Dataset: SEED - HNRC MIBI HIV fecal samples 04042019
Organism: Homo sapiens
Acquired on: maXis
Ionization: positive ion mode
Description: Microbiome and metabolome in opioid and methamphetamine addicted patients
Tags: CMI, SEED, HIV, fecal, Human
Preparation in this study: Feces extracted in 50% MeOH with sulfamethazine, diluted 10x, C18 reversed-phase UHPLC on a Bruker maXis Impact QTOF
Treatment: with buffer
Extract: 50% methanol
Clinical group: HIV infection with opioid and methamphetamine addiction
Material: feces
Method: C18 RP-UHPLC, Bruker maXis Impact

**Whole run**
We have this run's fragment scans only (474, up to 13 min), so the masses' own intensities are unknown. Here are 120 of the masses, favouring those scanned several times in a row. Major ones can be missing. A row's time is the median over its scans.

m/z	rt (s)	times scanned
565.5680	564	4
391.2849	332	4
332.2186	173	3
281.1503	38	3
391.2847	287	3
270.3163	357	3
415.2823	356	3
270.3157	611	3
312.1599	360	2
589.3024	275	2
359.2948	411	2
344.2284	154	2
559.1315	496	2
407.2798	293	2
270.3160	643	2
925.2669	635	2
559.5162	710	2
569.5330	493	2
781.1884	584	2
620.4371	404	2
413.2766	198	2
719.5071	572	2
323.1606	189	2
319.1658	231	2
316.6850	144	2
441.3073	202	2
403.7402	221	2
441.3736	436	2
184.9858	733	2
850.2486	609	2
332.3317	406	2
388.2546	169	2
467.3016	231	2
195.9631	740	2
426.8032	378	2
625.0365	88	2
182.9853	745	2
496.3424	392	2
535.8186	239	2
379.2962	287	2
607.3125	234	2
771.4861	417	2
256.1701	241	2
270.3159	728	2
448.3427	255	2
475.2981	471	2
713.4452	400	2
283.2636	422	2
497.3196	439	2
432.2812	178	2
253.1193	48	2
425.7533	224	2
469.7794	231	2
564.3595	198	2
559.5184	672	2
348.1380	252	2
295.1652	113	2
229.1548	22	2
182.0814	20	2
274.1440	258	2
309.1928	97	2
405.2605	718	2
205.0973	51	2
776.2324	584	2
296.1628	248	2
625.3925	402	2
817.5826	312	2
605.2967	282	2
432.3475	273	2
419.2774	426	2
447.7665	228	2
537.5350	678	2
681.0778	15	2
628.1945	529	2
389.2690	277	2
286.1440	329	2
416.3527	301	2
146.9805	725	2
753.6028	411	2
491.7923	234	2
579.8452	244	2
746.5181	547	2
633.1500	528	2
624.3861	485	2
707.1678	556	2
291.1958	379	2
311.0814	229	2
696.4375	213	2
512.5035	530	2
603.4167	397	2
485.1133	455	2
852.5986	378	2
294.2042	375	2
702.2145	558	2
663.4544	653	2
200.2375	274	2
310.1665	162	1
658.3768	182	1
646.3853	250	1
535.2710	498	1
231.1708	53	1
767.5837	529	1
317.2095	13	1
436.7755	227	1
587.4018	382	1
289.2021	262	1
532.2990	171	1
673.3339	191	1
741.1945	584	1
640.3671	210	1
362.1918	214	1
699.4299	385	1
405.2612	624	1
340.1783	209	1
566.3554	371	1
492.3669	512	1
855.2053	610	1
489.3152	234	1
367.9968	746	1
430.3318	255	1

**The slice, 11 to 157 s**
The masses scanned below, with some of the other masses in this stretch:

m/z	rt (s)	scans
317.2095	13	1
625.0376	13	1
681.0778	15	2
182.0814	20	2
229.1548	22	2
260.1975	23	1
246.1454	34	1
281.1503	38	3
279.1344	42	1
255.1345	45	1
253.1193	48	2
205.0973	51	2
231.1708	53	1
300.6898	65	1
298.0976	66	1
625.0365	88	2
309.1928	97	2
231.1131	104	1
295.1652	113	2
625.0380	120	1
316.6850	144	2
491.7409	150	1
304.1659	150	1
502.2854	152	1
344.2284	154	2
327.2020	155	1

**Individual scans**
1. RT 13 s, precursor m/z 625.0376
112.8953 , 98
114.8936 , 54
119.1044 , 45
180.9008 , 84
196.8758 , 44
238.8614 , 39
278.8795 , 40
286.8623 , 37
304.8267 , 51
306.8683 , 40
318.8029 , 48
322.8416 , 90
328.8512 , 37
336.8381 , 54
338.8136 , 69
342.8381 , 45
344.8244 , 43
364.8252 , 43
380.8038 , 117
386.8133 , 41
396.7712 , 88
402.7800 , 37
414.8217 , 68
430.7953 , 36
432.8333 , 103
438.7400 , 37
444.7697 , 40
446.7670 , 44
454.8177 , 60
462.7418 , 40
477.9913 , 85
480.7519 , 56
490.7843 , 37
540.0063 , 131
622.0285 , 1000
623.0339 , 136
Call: Reads as inorganic or metal-containing ion.

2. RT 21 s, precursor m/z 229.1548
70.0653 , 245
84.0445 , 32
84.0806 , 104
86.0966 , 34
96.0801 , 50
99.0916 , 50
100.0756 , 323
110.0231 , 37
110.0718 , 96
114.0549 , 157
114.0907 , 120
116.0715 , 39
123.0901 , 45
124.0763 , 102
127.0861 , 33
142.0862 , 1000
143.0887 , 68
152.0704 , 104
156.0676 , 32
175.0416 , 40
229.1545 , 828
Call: Composition C11H21N2O3+; not identified further.
Candidates for C11H20N2O3 [M]+, with the chance of each:
- Tmap, CC(C(=O)N1CCCC1C(=O)[O-])[N+](C)(C)C 0.27
- something else 0.73
Fragment ions:
- 70.0653: C4H8N+
- 84.0806: C5H10N+
- 96.0801: C6H10N+
- 99.0916: C5H11N2+
- 100.0756: C5H10NO+
- 114.0549: C5H8NO2+
- 114.0907: C6H12NO+
- 124.0763: C7H10NO+
- 142.0862: C7H12NO2+ (loss of C4H9NO)
- 152.0704: C8H10NO2+
- 229.1545: precursor

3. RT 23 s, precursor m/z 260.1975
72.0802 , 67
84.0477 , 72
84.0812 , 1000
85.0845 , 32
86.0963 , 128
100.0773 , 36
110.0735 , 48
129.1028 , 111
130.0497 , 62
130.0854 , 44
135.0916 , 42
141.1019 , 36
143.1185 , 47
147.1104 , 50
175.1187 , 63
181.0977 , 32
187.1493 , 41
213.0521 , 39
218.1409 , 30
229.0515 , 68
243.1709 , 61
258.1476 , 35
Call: [M+H]+ of C12H25N3O3; a weak lead is H-Lys-Leu-OH, CC(C)CC(NC(=O)C(N)CCCCN)C(=O)O or something close to it. Class: Carboxylic acids and derivatives.
Fragment ions:
- 72.0802: C4H10N+
- 84.0812: C5H10N+
- 86.0963: C5H12N+
- 129.1028: C6H13N2O+
- 130.0497: C5H8NO3+
- 130.0854: C6H12NO2+
- 135.0916: C8H11N2+
- 143.1185: C7H15N2O+
- 243.1709: C12H23N2O3+ (loss of NH3)

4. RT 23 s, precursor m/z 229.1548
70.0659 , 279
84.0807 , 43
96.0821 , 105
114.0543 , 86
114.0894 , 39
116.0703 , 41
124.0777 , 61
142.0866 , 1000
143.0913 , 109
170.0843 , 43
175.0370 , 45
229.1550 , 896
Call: Tentatively Tmap, CC(C(=O)N1CCCC1C(=O)[O-])[N+](C)(C)C (C11H21N2O3, [M]+).
Candidates, with the chance of each:
- Tmap, CC(C(=O)N1CCCC1C(=O)[O-])[N+](C)(C)C as [M]+ 0.66
- C[N+](C)(C)CCC(=O)N1CCCC1C(=O)O as [M]+ (in silico) 0.03
- something else 0.31
Fragment ions:
- 70.0659: C4H8N+
- 84.0807: C5H10N+
- 114.0543: C5H8NO2+
- 116.0703: C5H10NO2+
- 142.0866: C7H12NO2+ (loss of C4H9NO)
- 229.1550: precursor

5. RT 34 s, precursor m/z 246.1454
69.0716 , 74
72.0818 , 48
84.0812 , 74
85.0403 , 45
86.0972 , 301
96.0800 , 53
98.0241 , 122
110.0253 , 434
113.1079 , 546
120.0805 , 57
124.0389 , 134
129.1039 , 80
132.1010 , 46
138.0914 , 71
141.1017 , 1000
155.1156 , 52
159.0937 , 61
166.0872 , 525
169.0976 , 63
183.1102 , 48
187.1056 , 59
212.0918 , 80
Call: [M+H]+ of C10H19N3O4; a weak lead is Asn-Leu, CC(C)CC(NC(=O)C(N)CC(N)=O)C(=O)O or something close to it. Class: Carboxylic acids and derivatives.
Fragment ions:
- 72.0818: C4H10N+
- 84.0812: C5H10N+
- 85.0403: C3H5N2O+
- 86.0972: C5H12N+
- 96.0800: C6H10N+
- 98.0241: C4H4NO2+
- 113.1079: C6H13N2+
- 120.0805: C8H10N+
- 124.0389: C6H6NO2+
- 132.1010: C6H14NO2+
- 138.0914: C8H12NO+
- 141.1017: C7H13N2O+
- 166.0872: C9H12NO2+
- 169.0976: C8H13N2O2+ (loss of C2H7NO2)

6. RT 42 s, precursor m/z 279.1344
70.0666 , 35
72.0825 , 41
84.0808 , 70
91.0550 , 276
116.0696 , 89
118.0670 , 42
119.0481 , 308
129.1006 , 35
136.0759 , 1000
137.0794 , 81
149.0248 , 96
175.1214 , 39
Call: Likely formula C14H18N2O4 ([M+H]+, ion C14H19N2O4+). Class: Carboxylic acids and derivatives. A better scan would help confirm this.
Fragment ions:
- 84.0808: C5H10N+
- 91.0550: C7H7+
- 136.0759: C8H10NO+

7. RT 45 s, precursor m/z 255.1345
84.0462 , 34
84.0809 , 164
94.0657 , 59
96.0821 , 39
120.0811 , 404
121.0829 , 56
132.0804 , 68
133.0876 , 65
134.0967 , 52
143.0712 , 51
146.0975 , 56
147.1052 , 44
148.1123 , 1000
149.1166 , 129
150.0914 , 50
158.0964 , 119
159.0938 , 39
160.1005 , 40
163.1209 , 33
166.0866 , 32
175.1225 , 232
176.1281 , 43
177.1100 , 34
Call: Likely formula C12H18N2O4 ([M+H]+, ion C12H19N2O4+).
Fragment ions:
- 84.0809: C5H10N+
- 94.0657: C6H8N+
- 120.0811: C8H10N+
- 132.0804: C9H10N+
- 134.0967: C9H12N+
- 143.0712: C7H11O3+
- 146.0975: C10H12N+
- 148.1123: C10H14N+
- 150.0914: C9H12NO+
- 158.0964: C11H12N+
- 175.1225: C11H15N2+ (loss of CH4O4)

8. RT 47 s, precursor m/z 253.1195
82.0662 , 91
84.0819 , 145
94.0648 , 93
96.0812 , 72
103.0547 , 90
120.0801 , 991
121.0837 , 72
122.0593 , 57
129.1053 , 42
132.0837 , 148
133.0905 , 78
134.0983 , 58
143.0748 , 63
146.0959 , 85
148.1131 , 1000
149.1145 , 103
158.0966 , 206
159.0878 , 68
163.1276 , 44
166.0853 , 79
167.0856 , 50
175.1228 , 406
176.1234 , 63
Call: [M+H]+ of C12H16N2O4; a weak lead is Ser-phe, NC(CO)C(=O)NC(Cc1ccccc1)C(=O)O or something close to it. Class: Carboxylic acids and derivatives. A better scan would help confirm this.
Candidates for C12H16N2O4 [M+H]+, with the chance of each:
- Ser-phe, NC(CO)C(=O)NC(Cc1ccccc1)C(=O)O 0.32
- something else 0.68
Fragment ions:
- 94.0648: C6H8N+
- 96.0812: C6H10N+
- 103.0547: C8H7+
- 120.0801: C8H10N+
- 122.0593: C7H8NO+
- 146.0959: C10H12N+
- 148.1131: C10H14N+
- 158.0966: C11H12N+ (loss of CH5NO4)
- 175.1228: C11H15N2+ (loss of CH2O4)

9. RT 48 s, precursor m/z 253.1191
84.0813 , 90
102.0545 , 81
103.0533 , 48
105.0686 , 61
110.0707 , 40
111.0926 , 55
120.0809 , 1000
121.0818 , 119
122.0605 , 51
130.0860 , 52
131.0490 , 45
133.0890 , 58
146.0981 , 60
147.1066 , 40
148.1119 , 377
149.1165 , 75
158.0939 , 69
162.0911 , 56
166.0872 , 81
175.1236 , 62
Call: [M+H]+ of C12H16N2O4; a weak lead is Ser-phe, NC(CO)C(=O)NC(Cc1ccccc1)C(=O)O or something close to it. Class: Carboxylic acids and derivatives.
Candidates for C12H16N2O4 [M+H]+, with the chance of each:
- Ser-phe, NC(CO)C(=O)NC(Cc1ccccc1)C(=O)O 0.38
- H-Phe-Ser-OH, NC(Cc1ccccc1)C(=O)NC(CO)C(=O)O 0.03
- something else 0.59
Fragment ions:
- 84.0813: C5H10N+
- 102.0545: C4H8NO2+
- 111.0926: C6H11N2+
- 120.0809: C8H10N+
- 122.0605: C7H8NO+
- 130.0860: C6H12NO2+
- 131.0490: C9H7O+
- 148.1119: C10H14N+
- 162.0911: C10H12NO+ (loss of C2H5NO3)
- 166.0872: C9H12NO2+ (loss of C3H5NO2)
- 175.1236: C11H15N2+ (loss of CH2O4)

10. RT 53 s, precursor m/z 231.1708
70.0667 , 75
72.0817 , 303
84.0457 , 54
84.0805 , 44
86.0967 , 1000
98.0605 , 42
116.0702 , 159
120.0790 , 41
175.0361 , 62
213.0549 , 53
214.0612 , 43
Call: Likely formula C11H22N2O3 ([M+H]+, ion C11H23N2O3+). Class: Carboxylic acids and derivatives. A better scan would help confirm this.
Fragment ions:
- 72.0817: C4H10N+
- 84.0805: C5H10N+
- 86.0967: C5H12N+
- 98.0605: C5H8NO+
- 116.0702: C5H10NO2+

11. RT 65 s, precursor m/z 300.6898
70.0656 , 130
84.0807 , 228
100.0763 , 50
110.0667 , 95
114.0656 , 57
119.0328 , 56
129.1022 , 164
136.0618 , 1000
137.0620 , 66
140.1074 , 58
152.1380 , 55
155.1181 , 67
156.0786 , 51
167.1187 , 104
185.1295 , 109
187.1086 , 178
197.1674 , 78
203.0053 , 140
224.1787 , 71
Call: By mass alone: 84.0807 C5H10N+, 70.0656 C4H8N+. No confident formula. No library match.

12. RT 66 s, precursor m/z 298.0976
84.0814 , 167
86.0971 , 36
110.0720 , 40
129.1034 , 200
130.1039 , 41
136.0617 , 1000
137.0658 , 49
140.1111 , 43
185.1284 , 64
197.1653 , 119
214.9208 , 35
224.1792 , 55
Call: Ion formula probably C11H16N5O3S+. A better scan would help confirm this.
Candidates for C11H15N5O3S [M+H]+, with the chance of each:
- 5'-methylthioadenosine, CSCC1OC(n2cnc3c(N)ncnc32)C(O)C1O 0.30
- something else 0.70
Fragment ions:
- 84.0814: C5H10N+
- 110.0720: C5H8N3+
- 136.0617: C5H6N5+

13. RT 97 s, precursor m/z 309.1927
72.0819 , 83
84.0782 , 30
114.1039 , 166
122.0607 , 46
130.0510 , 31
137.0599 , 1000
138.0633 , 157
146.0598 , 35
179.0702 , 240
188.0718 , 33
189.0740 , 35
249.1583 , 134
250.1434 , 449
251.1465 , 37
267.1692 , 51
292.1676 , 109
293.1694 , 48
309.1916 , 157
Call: Likely formula C15H24N4O3 ([M+H]+, ion C15H25N4O3+).
Candidates for C15H24N4O3 [M+H]+, with the chance of each:
- COc1cc(CCC(=O)NCCCCNC(=N)N)ccc1O (in silico) 0.16
- COc1ccc(CCC(=O)NCCCCNC(=N)N)cc1O (in silico) 0.04
- something else 0.80
Fragment ions:
- 122.0607: C7H8NO+
- 137.0599: C8H9O2+
- 179.0702: C10H11O3+
- 250.1434: C14H20NO3+ (loss of CH5N3)
- 309.1916: precursor

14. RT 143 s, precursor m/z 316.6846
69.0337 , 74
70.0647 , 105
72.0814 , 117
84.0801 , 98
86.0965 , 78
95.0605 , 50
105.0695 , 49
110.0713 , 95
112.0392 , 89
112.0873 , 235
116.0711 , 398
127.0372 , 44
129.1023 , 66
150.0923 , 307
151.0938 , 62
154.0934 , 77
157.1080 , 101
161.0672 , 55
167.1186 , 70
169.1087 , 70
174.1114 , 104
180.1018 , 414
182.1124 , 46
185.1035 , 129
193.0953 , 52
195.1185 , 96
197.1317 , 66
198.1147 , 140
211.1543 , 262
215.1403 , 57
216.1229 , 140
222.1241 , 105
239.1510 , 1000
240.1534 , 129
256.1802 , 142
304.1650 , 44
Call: By mass alone: 116.0711 C5H10NO2+, 112.0873 C5H10N3+, 112.0392 C5H6NO2+, 110.0713 C5H8N3+, 95.0605 C5H7N2+, 86.0965 C5H12N+, 70.0647 C4H8N+, 69.0337 C4H5O+. No confident formula. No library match.

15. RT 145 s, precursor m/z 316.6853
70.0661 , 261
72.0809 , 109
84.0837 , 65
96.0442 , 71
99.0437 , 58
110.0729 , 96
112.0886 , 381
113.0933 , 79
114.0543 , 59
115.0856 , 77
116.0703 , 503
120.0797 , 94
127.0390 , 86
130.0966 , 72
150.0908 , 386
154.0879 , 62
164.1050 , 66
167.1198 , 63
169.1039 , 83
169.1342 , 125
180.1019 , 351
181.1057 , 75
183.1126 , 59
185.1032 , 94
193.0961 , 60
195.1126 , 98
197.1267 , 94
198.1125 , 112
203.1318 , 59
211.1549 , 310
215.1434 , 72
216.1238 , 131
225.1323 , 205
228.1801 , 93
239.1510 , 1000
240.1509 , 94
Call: By mass alone: 116.0703 C5H10NO2+, 99.0437 C5H7O2+, 96.0442 C5H6NO+, 72.0809 C4H10N+. No confident formula. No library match.

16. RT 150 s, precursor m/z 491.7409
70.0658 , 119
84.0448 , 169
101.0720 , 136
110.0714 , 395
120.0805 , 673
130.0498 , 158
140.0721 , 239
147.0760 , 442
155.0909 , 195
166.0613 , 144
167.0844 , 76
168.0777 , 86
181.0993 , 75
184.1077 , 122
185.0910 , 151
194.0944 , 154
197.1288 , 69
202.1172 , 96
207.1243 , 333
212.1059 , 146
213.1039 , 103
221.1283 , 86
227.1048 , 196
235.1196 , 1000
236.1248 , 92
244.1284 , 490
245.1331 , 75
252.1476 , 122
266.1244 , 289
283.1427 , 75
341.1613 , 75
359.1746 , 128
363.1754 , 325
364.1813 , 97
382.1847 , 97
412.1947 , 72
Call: By mass alone: 147.0760 C5H11N2O3+, 130.0498 C5H8NO3+, 120.0805 C8H10N+, 110.0714 C5H8N3+, 84.0448 C4H6NO+. No confident formula. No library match.

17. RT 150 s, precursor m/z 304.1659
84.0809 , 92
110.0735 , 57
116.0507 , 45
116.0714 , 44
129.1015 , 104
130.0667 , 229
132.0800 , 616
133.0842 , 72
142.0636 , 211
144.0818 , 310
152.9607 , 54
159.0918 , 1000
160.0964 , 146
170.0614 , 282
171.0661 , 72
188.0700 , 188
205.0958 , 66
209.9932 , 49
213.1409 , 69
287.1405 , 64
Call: [M+H]+ of C16H21N3O3; a weak lead is tryptophylvaline, CC(C)C(NC(=O)C(N)Cc1c[nH]c2ccccc12)C(=O)O or something close to it. Class: Carboxylic acids and derivatives. A better scan would help confirm this.
Fragment ions:
- 84.0809: C5H10N+
- 116.0714: C5H10NO2+
- 129.1015: C6H13N2O+
- 132.0800: C9H10N+
- 144.0818: C10H10N+
- 159.0918: C10H11N2+
- 188.0700: C11H10NO2+

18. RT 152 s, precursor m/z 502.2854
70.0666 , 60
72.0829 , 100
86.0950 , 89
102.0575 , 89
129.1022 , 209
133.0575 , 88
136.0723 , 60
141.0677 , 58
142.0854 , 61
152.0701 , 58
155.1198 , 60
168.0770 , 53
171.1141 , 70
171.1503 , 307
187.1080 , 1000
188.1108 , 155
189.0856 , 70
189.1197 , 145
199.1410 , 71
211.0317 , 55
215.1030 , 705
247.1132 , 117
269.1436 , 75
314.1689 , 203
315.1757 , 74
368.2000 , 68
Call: By mass alone: 168.0770 C7H10N3O2+, 129.1022 C6H13N2O+. No confident formula. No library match.

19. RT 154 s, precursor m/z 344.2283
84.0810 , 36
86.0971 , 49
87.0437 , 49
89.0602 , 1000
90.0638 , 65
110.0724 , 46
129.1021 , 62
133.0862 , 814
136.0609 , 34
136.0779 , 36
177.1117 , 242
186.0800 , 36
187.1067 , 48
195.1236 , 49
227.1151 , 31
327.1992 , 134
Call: heptaethylene glycol, OCCOCCOCCOCCOCCOCCOCCO; C14H30O8, [M+NH4]+. No standard was run. Class: Organooxygen compounds.
Candidates for C14H30O8 [M+NH4]+, with the chance of each:
- heptaethylene glycol, OCCOCCOCCOCCOCCOCCOCCO 0.94
- something else 0.06
Fragment ions:
- 87.0437: C4H7O2+
- 89.0602: C4H9O2+ (*CCOCCO)
- 133.0862: C6H13O3+ (*CCOCCOCCO)
- 177.1117: C8H17O4+ (*CCOCCOCCOCCO)
- 195.1236: C8H19O5+ (*OCCOCCOCCOCCO)

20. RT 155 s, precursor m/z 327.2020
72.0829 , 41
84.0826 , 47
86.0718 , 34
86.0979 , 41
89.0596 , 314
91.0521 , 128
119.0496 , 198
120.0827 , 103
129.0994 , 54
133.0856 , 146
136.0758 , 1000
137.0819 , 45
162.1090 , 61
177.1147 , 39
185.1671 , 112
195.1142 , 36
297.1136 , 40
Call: Comes out with scan 19, and the two masses fit one molecule, C14H30O8, as [M+NH4]+ there and [M+H]+ here. Going by this scan only: By mass alone: 136.0758 C8H10NO+, 133.0856 C6H13O3+, 89.0596 C4H9O2+. No confident formula. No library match.

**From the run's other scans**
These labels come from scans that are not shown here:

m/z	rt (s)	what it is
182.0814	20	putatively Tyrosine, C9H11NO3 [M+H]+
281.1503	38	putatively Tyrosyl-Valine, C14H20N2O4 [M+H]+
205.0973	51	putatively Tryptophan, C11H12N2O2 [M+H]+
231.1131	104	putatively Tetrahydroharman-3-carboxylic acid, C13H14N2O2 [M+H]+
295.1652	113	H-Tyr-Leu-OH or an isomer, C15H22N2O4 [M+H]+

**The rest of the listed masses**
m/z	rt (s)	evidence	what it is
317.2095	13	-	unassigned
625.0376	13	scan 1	probably an inorganic or metal-containing ion
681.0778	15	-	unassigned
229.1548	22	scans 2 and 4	tentatively Tmap, C11H21N2O3 [M]+
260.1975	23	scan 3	tentatively H-Lys-Leu-OH or an isomer, C12H25N3O3 [M+H]+
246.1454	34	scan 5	tentatively Asn-Leu or an isomer, C10H19N3O4 [M+H]+
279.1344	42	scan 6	probably C14H18N2O4 [M+H]+
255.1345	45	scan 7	probably C12H18N2O4 [M+H]+
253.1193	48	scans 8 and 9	tentatively Ser-phe or an isomer, C12H16N2O4 [M+H]+
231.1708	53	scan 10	probably C11H22N2O3 [M+H]+
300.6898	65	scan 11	unassigned
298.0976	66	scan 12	tentatively C11H16N5O3S+
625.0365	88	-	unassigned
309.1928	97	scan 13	probably C15H24N4O3 [M+H]+
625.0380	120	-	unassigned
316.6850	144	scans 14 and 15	unassigned
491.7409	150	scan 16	unassigned
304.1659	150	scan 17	tentatively tryptophylvaline or an isomer, C16H21N3O3 [M+H]+
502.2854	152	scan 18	unassigned
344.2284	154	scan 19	heptaethylene glycol, C14H30O8 [M+NH4]+, usually a lab contaminant
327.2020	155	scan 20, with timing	probably [M+H]+ of the molecule that gives 344.2284 (heptaethylene glycol), usually a lab contaminant

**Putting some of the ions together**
- At 154 s, 2 masses probably come from one molecule, heptaethylene glycol (C14H30O8), usually a lab contaminant: 344.2284 [M+NH4]+ and 327.2020 [M+H]+.